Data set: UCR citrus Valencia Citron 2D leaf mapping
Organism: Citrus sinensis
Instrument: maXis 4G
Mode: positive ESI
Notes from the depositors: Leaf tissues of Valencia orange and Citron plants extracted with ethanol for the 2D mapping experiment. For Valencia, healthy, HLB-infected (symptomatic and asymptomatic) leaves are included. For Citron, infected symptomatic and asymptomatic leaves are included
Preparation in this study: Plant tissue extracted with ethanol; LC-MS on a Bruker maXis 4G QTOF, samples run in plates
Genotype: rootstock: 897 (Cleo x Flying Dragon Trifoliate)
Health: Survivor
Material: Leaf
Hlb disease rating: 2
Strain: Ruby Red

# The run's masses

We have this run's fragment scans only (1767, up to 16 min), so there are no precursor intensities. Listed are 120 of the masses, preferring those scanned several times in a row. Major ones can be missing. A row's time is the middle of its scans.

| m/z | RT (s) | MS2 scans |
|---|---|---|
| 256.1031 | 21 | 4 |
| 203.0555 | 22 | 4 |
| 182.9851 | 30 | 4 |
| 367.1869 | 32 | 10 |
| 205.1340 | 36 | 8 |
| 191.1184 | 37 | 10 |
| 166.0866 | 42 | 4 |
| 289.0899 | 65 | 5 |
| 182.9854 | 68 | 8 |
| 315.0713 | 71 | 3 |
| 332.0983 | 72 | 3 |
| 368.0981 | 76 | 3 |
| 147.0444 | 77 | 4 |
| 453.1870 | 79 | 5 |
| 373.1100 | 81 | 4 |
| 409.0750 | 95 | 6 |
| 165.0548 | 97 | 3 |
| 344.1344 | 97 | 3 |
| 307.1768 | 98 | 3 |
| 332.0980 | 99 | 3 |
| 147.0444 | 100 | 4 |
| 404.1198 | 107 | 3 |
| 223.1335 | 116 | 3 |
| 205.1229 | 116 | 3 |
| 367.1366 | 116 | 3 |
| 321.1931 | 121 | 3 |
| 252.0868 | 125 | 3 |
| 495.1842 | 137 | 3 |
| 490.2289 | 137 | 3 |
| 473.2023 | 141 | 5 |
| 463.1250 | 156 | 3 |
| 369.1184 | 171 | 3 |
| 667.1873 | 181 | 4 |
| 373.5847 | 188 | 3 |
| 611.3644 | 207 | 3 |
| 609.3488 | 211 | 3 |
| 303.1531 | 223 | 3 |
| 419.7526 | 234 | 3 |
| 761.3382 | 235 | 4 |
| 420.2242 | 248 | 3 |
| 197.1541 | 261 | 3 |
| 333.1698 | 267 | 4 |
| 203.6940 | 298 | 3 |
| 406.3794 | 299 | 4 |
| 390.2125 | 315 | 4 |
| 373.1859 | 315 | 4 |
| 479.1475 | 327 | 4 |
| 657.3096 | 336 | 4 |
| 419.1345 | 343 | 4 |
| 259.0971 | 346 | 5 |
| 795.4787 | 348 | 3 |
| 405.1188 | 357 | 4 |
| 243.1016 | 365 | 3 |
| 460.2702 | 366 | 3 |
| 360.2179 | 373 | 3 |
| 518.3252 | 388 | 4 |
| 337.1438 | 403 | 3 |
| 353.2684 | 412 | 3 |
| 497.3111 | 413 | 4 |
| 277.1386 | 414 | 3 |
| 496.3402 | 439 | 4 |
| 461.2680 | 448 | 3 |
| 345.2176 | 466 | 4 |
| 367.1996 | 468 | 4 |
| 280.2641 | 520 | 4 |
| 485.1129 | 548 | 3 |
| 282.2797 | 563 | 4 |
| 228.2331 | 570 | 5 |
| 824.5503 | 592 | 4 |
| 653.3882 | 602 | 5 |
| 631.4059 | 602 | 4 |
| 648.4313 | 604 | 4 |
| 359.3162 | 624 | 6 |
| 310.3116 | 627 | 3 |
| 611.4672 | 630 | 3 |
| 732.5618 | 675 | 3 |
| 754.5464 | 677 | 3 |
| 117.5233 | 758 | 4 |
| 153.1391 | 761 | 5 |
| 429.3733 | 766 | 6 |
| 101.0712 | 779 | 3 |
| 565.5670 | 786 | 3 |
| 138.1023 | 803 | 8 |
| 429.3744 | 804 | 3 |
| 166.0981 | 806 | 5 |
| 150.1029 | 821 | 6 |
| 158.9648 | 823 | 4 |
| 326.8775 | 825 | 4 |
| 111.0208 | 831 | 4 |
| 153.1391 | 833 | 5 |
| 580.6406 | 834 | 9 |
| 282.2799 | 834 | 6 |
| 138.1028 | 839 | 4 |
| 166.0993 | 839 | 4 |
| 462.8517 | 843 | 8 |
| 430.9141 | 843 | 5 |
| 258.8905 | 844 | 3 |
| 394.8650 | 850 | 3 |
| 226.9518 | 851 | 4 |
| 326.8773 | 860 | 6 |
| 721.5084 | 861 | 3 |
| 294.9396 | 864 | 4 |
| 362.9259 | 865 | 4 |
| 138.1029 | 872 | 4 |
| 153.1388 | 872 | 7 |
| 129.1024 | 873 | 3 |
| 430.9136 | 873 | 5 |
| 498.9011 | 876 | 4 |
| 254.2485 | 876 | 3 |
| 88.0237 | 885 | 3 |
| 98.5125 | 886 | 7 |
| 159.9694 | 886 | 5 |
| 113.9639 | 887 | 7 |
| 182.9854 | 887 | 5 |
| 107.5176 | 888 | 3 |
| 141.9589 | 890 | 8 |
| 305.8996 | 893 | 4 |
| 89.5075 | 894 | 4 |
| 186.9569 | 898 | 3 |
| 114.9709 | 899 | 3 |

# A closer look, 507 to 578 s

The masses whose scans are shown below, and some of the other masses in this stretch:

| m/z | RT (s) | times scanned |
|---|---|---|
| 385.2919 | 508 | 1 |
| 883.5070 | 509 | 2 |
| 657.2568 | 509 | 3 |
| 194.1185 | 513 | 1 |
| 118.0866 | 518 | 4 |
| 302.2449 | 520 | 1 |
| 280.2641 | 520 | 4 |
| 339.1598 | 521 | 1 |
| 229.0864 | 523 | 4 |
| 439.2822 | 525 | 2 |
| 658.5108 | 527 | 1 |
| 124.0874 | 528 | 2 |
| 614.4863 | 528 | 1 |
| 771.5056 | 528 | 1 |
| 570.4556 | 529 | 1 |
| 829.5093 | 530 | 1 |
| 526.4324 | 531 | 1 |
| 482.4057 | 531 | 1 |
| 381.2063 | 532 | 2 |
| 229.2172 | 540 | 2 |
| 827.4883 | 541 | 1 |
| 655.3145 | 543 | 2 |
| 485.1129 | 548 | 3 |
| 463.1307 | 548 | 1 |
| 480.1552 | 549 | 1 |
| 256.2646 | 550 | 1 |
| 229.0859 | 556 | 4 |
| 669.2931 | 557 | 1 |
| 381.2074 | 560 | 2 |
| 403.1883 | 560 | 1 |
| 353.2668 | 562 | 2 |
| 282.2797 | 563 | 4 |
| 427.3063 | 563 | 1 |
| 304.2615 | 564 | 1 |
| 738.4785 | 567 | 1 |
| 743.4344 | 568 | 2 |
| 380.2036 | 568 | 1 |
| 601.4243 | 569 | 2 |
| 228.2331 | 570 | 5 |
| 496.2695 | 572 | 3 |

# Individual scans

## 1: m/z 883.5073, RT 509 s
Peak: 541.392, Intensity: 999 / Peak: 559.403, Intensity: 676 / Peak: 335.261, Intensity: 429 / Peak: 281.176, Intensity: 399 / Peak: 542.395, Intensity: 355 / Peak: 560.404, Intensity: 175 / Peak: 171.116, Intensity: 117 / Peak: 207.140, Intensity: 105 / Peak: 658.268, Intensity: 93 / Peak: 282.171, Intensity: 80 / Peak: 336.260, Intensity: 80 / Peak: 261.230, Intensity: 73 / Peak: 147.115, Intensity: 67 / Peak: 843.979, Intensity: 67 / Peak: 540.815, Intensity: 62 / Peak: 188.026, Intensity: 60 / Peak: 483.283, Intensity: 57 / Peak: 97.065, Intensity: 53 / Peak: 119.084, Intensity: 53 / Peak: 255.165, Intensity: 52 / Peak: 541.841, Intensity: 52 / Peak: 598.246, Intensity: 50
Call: The ion is C46H75O16+. A better scan would help confirm this.

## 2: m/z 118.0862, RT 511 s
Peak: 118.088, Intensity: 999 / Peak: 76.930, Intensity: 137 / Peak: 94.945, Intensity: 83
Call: Ion formula probably C5H12NO2+.

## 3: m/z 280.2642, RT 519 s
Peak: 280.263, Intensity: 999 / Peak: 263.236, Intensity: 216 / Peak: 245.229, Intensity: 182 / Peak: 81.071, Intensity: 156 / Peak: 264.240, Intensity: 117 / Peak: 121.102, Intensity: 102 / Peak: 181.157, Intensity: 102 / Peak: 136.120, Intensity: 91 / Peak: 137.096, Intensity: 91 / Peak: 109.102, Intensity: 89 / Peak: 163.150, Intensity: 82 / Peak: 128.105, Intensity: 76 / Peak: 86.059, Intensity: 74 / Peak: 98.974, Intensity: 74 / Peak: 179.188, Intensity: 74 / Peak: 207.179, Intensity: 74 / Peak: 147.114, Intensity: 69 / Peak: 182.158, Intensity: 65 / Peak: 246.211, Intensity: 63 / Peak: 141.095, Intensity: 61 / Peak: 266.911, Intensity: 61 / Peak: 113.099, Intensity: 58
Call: The ion is C18H34NO+.

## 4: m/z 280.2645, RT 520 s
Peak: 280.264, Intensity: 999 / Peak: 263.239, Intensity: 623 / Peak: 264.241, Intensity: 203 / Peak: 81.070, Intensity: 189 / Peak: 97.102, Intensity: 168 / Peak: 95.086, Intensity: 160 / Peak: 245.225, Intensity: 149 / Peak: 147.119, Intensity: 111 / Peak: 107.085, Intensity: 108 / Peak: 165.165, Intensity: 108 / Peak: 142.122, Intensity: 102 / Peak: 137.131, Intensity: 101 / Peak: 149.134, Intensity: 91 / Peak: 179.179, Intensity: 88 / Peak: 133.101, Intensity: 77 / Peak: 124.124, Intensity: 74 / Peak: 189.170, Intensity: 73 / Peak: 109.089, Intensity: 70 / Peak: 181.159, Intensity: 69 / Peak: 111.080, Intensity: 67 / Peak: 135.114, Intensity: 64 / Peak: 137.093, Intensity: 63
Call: The ion is C18H34NO+.

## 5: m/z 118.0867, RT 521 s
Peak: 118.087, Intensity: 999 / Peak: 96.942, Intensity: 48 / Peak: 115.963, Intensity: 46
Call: The ion is C5H12NO2+. A better scan would help confirm this.

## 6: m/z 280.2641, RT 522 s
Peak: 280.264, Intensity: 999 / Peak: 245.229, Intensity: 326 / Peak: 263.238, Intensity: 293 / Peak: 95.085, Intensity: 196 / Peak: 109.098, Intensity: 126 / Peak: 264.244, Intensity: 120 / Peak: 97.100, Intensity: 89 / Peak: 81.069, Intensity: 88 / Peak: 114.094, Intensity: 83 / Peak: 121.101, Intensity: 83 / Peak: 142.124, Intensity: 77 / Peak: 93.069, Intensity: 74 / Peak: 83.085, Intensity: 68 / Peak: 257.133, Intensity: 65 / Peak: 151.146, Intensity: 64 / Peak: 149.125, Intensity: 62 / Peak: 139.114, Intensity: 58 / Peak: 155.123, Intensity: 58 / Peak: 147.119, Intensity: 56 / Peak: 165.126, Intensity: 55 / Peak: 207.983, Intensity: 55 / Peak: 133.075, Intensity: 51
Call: The ion is C18H34NO+.

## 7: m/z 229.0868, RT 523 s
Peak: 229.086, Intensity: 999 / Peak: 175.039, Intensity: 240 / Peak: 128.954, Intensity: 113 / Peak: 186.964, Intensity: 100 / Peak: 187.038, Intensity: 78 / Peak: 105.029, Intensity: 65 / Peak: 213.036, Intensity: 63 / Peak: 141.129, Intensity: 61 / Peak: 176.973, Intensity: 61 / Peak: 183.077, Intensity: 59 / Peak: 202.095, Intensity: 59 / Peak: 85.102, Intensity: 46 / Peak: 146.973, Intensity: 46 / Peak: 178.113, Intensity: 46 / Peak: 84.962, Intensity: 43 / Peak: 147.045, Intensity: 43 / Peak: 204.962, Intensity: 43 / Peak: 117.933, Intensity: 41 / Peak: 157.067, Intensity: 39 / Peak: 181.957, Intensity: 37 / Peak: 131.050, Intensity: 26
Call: The ion is C14H13O3+. A better scan would help confirm this.

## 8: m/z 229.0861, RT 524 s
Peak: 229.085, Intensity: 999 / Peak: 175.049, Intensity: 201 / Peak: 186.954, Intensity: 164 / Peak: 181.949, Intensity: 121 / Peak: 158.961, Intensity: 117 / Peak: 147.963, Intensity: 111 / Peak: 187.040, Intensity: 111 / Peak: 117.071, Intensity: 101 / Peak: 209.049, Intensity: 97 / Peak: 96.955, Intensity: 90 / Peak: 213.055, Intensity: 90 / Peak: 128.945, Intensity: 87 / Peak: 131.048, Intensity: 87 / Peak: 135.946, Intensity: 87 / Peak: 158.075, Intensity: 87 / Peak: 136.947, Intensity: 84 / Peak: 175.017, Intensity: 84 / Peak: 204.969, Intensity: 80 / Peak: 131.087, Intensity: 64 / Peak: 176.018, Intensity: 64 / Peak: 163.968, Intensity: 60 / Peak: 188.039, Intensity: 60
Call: Ion C14H13O3+, likely [M+H]+ of C14H12O3; structure open.

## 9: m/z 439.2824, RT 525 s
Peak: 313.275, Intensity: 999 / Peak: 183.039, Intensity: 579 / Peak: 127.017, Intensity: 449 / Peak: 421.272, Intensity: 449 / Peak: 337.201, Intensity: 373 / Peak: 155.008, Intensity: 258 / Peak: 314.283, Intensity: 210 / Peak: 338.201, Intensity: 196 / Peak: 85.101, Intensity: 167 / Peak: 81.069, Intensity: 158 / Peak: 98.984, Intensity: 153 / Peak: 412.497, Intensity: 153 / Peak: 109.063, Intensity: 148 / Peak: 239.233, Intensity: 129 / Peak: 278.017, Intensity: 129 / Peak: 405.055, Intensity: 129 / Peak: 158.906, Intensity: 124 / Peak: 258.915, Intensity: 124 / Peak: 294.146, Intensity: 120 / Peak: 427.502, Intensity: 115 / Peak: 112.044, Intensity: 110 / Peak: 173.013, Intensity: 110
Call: Ion C21H44O7P+, likely [M+H]+ of C21H43O7P; structure open.

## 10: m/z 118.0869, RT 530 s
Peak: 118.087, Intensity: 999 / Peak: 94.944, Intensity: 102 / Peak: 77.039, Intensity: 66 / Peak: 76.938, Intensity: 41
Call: Ion formula probably C5H12NO2+. A better scan would help confirm this.

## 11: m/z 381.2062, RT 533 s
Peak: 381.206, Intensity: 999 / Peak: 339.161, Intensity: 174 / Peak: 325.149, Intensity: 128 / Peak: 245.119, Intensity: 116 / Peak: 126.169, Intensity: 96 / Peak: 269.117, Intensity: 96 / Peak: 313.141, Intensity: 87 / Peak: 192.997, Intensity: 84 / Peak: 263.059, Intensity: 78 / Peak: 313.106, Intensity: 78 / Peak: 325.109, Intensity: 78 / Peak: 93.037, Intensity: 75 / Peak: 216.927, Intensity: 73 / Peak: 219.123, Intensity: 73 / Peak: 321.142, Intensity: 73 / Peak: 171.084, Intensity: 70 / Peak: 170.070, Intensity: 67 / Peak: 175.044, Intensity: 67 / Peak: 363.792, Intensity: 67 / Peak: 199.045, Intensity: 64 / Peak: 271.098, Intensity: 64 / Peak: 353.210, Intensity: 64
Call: Ion formula probably C24H29O4+.

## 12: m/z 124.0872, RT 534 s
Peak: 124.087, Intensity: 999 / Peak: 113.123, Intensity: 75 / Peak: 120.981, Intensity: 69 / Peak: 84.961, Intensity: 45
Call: Ion formula probably C6H10N3+.

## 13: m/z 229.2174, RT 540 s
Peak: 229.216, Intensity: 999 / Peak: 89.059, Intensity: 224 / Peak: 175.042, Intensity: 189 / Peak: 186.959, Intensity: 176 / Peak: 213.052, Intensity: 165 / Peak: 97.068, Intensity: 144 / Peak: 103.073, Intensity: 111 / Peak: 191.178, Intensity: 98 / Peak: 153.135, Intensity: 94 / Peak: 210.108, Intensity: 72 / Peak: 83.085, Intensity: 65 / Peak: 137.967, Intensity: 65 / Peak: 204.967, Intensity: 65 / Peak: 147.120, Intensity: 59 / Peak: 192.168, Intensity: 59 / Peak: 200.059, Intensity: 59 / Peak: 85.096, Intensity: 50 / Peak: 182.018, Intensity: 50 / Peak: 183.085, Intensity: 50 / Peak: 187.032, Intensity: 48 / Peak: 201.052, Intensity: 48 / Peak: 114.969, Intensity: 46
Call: Ion formula probably C14H29O2+. A better scan would help confirm this.

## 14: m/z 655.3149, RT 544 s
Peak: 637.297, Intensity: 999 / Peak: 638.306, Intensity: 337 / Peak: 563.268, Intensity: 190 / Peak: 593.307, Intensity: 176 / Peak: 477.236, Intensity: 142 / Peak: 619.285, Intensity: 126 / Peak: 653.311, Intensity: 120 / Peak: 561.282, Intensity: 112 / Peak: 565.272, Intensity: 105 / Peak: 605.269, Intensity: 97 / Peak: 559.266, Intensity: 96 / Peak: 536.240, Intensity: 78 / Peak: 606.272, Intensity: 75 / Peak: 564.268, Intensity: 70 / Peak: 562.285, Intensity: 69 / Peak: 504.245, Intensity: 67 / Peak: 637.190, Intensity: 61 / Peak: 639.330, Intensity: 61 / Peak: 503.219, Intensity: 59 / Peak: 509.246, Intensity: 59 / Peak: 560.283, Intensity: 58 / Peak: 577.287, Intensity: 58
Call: Ion formula probably C37H43N4O7+.

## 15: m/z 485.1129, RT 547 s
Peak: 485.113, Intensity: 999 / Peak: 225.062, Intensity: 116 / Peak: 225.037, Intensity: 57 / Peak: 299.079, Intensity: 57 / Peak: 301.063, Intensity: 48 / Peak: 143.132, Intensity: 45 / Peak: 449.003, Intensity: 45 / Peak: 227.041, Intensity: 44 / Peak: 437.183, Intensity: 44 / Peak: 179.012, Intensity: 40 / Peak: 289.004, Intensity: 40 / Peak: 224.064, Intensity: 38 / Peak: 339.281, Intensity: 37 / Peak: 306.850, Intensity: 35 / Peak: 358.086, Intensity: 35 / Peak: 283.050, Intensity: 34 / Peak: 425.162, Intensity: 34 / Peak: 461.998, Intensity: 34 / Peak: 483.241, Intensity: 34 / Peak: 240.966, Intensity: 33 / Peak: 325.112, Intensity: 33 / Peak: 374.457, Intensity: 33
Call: The ion is C23H21F3N2NaO3S+. This ion alone may not settle the call.
Annotated peaks: 485.113 = C23H21F3N2NaO3S+ precursor; 225.062 = C9H9F3N2Na+

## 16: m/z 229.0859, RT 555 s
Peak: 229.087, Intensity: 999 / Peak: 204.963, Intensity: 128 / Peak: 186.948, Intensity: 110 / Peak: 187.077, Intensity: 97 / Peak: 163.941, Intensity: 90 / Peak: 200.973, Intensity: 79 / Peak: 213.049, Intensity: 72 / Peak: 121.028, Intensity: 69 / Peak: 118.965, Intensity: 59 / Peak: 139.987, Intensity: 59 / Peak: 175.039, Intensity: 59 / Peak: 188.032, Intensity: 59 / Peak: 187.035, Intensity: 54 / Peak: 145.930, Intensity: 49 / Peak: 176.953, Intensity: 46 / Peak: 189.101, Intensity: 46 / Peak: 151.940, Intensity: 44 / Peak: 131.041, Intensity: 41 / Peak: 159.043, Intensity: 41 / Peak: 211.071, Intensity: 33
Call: The ion is C14H13O3+. A better scan would help confirm this.

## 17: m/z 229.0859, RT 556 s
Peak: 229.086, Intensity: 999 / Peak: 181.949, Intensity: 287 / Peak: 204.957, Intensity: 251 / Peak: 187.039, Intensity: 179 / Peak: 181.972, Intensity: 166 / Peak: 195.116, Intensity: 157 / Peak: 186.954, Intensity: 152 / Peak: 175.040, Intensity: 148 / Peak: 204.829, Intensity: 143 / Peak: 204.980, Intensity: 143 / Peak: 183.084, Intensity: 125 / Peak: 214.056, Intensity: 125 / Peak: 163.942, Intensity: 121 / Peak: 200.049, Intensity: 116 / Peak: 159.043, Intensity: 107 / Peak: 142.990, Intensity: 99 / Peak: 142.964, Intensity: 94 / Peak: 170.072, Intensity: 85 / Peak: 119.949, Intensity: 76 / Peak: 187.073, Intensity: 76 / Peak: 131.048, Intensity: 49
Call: The ion is C14H13O3+. A better scan would help confirm this.

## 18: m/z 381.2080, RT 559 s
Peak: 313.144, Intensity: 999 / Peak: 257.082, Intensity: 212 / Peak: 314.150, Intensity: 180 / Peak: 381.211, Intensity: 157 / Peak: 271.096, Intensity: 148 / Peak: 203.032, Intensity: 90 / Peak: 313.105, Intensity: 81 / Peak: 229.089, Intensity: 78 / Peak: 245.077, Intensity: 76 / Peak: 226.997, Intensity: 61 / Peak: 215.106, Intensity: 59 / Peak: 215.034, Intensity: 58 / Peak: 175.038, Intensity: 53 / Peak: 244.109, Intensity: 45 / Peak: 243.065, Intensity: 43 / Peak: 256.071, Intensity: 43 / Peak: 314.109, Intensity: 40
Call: Ion formula probably C24H29O4+. A better scan would help confirm this.
Annotated peaks: 381.211 = C24H29O4+ precursor; 313.144 = C19H21O4+; 257.082 = C15H13O4+; 243.065 = C14H11O4+; 215.034 = C12H7O4+
Chance of each structure for C24H28O4 [M+H]+: 12% Ponfolin, C=CC(C)(C)Oc1c2c(c(C(C)(C)C=C)c3oc(=O)ccc13)OC(C)(C)C=C2; 88% something else

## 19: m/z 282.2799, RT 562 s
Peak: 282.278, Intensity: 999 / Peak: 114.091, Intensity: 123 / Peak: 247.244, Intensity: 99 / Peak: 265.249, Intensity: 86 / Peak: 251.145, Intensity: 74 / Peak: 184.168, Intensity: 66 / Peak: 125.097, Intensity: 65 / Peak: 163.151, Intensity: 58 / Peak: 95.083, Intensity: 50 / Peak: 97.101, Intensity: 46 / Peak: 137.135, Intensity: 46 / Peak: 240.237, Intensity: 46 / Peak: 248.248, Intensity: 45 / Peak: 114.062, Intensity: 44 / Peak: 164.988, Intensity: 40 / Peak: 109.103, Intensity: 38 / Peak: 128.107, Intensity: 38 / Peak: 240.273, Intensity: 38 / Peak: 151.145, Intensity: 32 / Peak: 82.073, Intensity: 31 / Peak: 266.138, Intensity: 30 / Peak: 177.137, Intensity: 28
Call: Low-mass fragments fit 128.107 C7H14NO+, 114.091 C6H12NO+, 97.101 C7H13+. No confident formula. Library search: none.

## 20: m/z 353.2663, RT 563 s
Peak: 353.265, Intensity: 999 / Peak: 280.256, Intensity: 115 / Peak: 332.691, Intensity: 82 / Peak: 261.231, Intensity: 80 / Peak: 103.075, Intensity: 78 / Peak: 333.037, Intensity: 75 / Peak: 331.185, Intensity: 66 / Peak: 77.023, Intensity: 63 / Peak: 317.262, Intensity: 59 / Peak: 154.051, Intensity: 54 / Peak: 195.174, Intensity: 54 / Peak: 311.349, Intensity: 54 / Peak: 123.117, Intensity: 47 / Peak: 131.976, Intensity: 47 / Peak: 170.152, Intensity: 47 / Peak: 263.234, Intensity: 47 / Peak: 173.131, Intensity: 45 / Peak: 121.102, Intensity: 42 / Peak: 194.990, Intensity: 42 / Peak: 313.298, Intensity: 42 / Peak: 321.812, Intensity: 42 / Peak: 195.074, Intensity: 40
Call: Ion formula probably C19H38NaO4+. This ion alone may not settle the call.

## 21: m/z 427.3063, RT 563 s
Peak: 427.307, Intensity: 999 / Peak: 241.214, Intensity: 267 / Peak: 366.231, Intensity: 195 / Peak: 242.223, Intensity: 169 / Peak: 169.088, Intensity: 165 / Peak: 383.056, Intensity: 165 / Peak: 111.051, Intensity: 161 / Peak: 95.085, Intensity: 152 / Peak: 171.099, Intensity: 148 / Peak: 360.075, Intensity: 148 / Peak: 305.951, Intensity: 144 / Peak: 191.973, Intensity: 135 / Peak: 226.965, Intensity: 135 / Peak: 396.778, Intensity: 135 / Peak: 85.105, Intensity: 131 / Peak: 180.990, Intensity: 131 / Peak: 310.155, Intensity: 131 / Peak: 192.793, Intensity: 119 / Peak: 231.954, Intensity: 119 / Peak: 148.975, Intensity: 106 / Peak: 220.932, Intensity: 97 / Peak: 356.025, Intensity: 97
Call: Ion formula probably C24H43O6+. This spectrum alone may not be enough to confirm it. Much of the strong signal is not assigned to this ion.

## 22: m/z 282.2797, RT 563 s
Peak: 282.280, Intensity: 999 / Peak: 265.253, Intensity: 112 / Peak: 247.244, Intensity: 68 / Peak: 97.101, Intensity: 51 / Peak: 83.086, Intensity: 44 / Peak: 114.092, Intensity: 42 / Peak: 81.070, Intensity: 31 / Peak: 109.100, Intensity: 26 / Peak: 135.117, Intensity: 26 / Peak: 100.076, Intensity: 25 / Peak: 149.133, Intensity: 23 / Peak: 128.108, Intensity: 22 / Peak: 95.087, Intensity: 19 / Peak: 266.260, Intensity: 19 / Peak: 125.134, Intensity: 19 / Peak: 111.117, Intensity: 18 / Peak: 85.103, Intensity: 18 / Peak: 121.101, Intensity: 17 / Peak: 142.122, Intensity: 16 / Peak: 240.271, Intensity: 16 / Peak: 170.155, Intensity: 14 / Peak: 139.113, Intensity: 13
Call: Ion C18H36NO+, likely [M+H]+ of C18H35NO; structure open. Likely class: Fatty Acyls.
Annotated peaks: 282.280 = C18H36NO+ precursor; 265.253 = C18H33O+; 170.155 = C10H20NO+; 149.133 = C11H17+; 142.122 = C8H16NO+; 139.113 = C9H15O+; 135.117 = C10H15+; 128.108 = C7H14NO+; 121.101 = C9H13+; 114.092 = C6H12NO+; 111.117 = C8H15+; 109.100 = C8H13+; 100.076 = C5H10NO+; 97.101 = C7H13+; 83.086 = C6H11+; 81.070 = C6H9+

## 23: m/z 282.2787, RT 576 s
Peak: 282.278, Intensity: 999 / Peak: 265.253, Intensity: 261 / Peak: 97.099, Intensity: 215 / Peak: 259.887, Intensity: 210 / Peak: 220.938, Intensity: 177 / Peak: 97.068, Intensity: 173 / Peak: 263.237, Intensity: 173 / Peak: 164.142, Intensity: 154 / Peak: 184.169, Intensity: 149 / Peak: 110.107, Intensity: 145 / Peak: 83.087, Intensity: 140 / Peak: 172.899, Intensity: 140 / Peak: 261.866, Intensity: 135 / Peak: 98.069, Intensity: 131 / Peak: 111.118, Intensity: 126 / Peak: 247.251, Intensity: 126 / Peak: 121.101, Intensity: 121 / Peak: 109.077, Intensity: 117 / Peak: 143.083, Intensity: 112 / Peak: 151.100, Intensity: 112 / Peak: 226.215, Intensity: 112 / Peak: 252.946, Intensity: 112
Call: The ion is C18H36NO+. A better scan would help confirm this. Much of the strong signal is not assigned to this ion.

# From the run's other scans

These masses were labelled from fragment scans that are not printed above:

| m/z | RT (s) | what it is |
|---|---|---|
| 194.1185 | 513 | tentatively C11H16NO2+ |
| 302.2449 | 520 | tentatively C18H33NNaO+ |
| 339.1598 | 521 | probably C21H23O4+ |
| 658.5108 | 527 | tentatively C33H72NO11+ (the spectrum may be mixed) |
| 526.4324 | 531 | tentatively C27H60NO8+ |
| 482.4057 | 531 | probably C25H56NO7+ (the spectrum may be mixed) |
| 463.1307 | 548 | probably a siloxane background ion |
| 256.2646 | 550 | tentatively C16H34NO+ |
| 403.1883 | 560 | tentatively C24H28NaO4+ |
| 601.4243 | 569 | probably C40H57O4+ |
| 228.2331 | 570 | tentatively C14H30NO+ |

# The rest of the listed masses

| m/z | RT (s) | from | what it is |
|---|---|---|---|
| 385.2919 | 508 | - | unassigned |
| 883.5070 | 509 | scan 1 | probably C46H75O16+ |
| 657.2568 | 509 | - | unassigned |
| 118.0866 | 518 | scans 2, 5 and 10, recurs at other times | tentatively C5H12NO2+ (perhaps background, or a peak's tail) |
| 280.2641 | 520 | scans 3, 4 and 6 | probably C18H34NO+ |
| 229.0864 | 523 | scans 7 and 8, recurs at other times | probably C14H12O3 [M+H]+ (perhaps background, or a peak's tail) |
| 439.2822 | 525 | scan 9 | probably C21H43O7P [M+H]+ |
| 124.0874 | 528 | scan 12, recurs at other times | tentatively C6H10N3+ (perhaps background, or a peak's tail) |
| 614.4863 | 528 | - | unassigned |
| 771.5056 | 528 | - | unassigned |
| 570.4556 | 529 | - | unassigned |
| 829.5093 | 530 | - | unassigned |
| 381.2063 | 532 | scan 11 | tentatively C24H29O4+ |
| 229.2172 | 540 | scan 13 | tentatively C14H29O2+ |
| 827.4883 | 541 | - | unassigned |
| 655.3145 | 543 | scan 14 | tentatively C37H43N4O7+ |
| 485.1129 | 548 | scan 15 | probably C23H21F3N2NaO3S+ |
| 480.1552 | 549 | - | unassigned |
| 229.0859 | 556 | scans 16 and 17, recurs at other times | probably C14H13O3+ (perhaps background, or a peak's tail) |
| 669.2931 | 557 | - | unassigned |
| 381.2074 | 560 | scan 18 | tentatively C24H29O4+ |
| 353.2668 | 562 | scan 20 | tentatively C19H38NaO4+ |
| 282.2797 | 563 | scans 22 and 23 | probably C18H35NO [M+H]+ |
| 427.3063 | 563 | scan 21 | tentatively C24H43O6+ (the spectrum may be mixed) |
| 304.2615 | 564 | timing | probably [M+Na]+ of the molecule that gives 282.2797 (C18H35NO) |
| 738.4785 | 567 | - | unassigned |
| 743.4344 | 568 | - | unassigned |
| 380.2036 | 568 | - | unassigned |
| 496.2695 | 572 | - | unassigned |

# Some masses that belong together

- At 563 s, 2 masses probably come from one molecule, C18H35NO: 282.2797 [M+H]+ and 304.2615 [M+Na]+.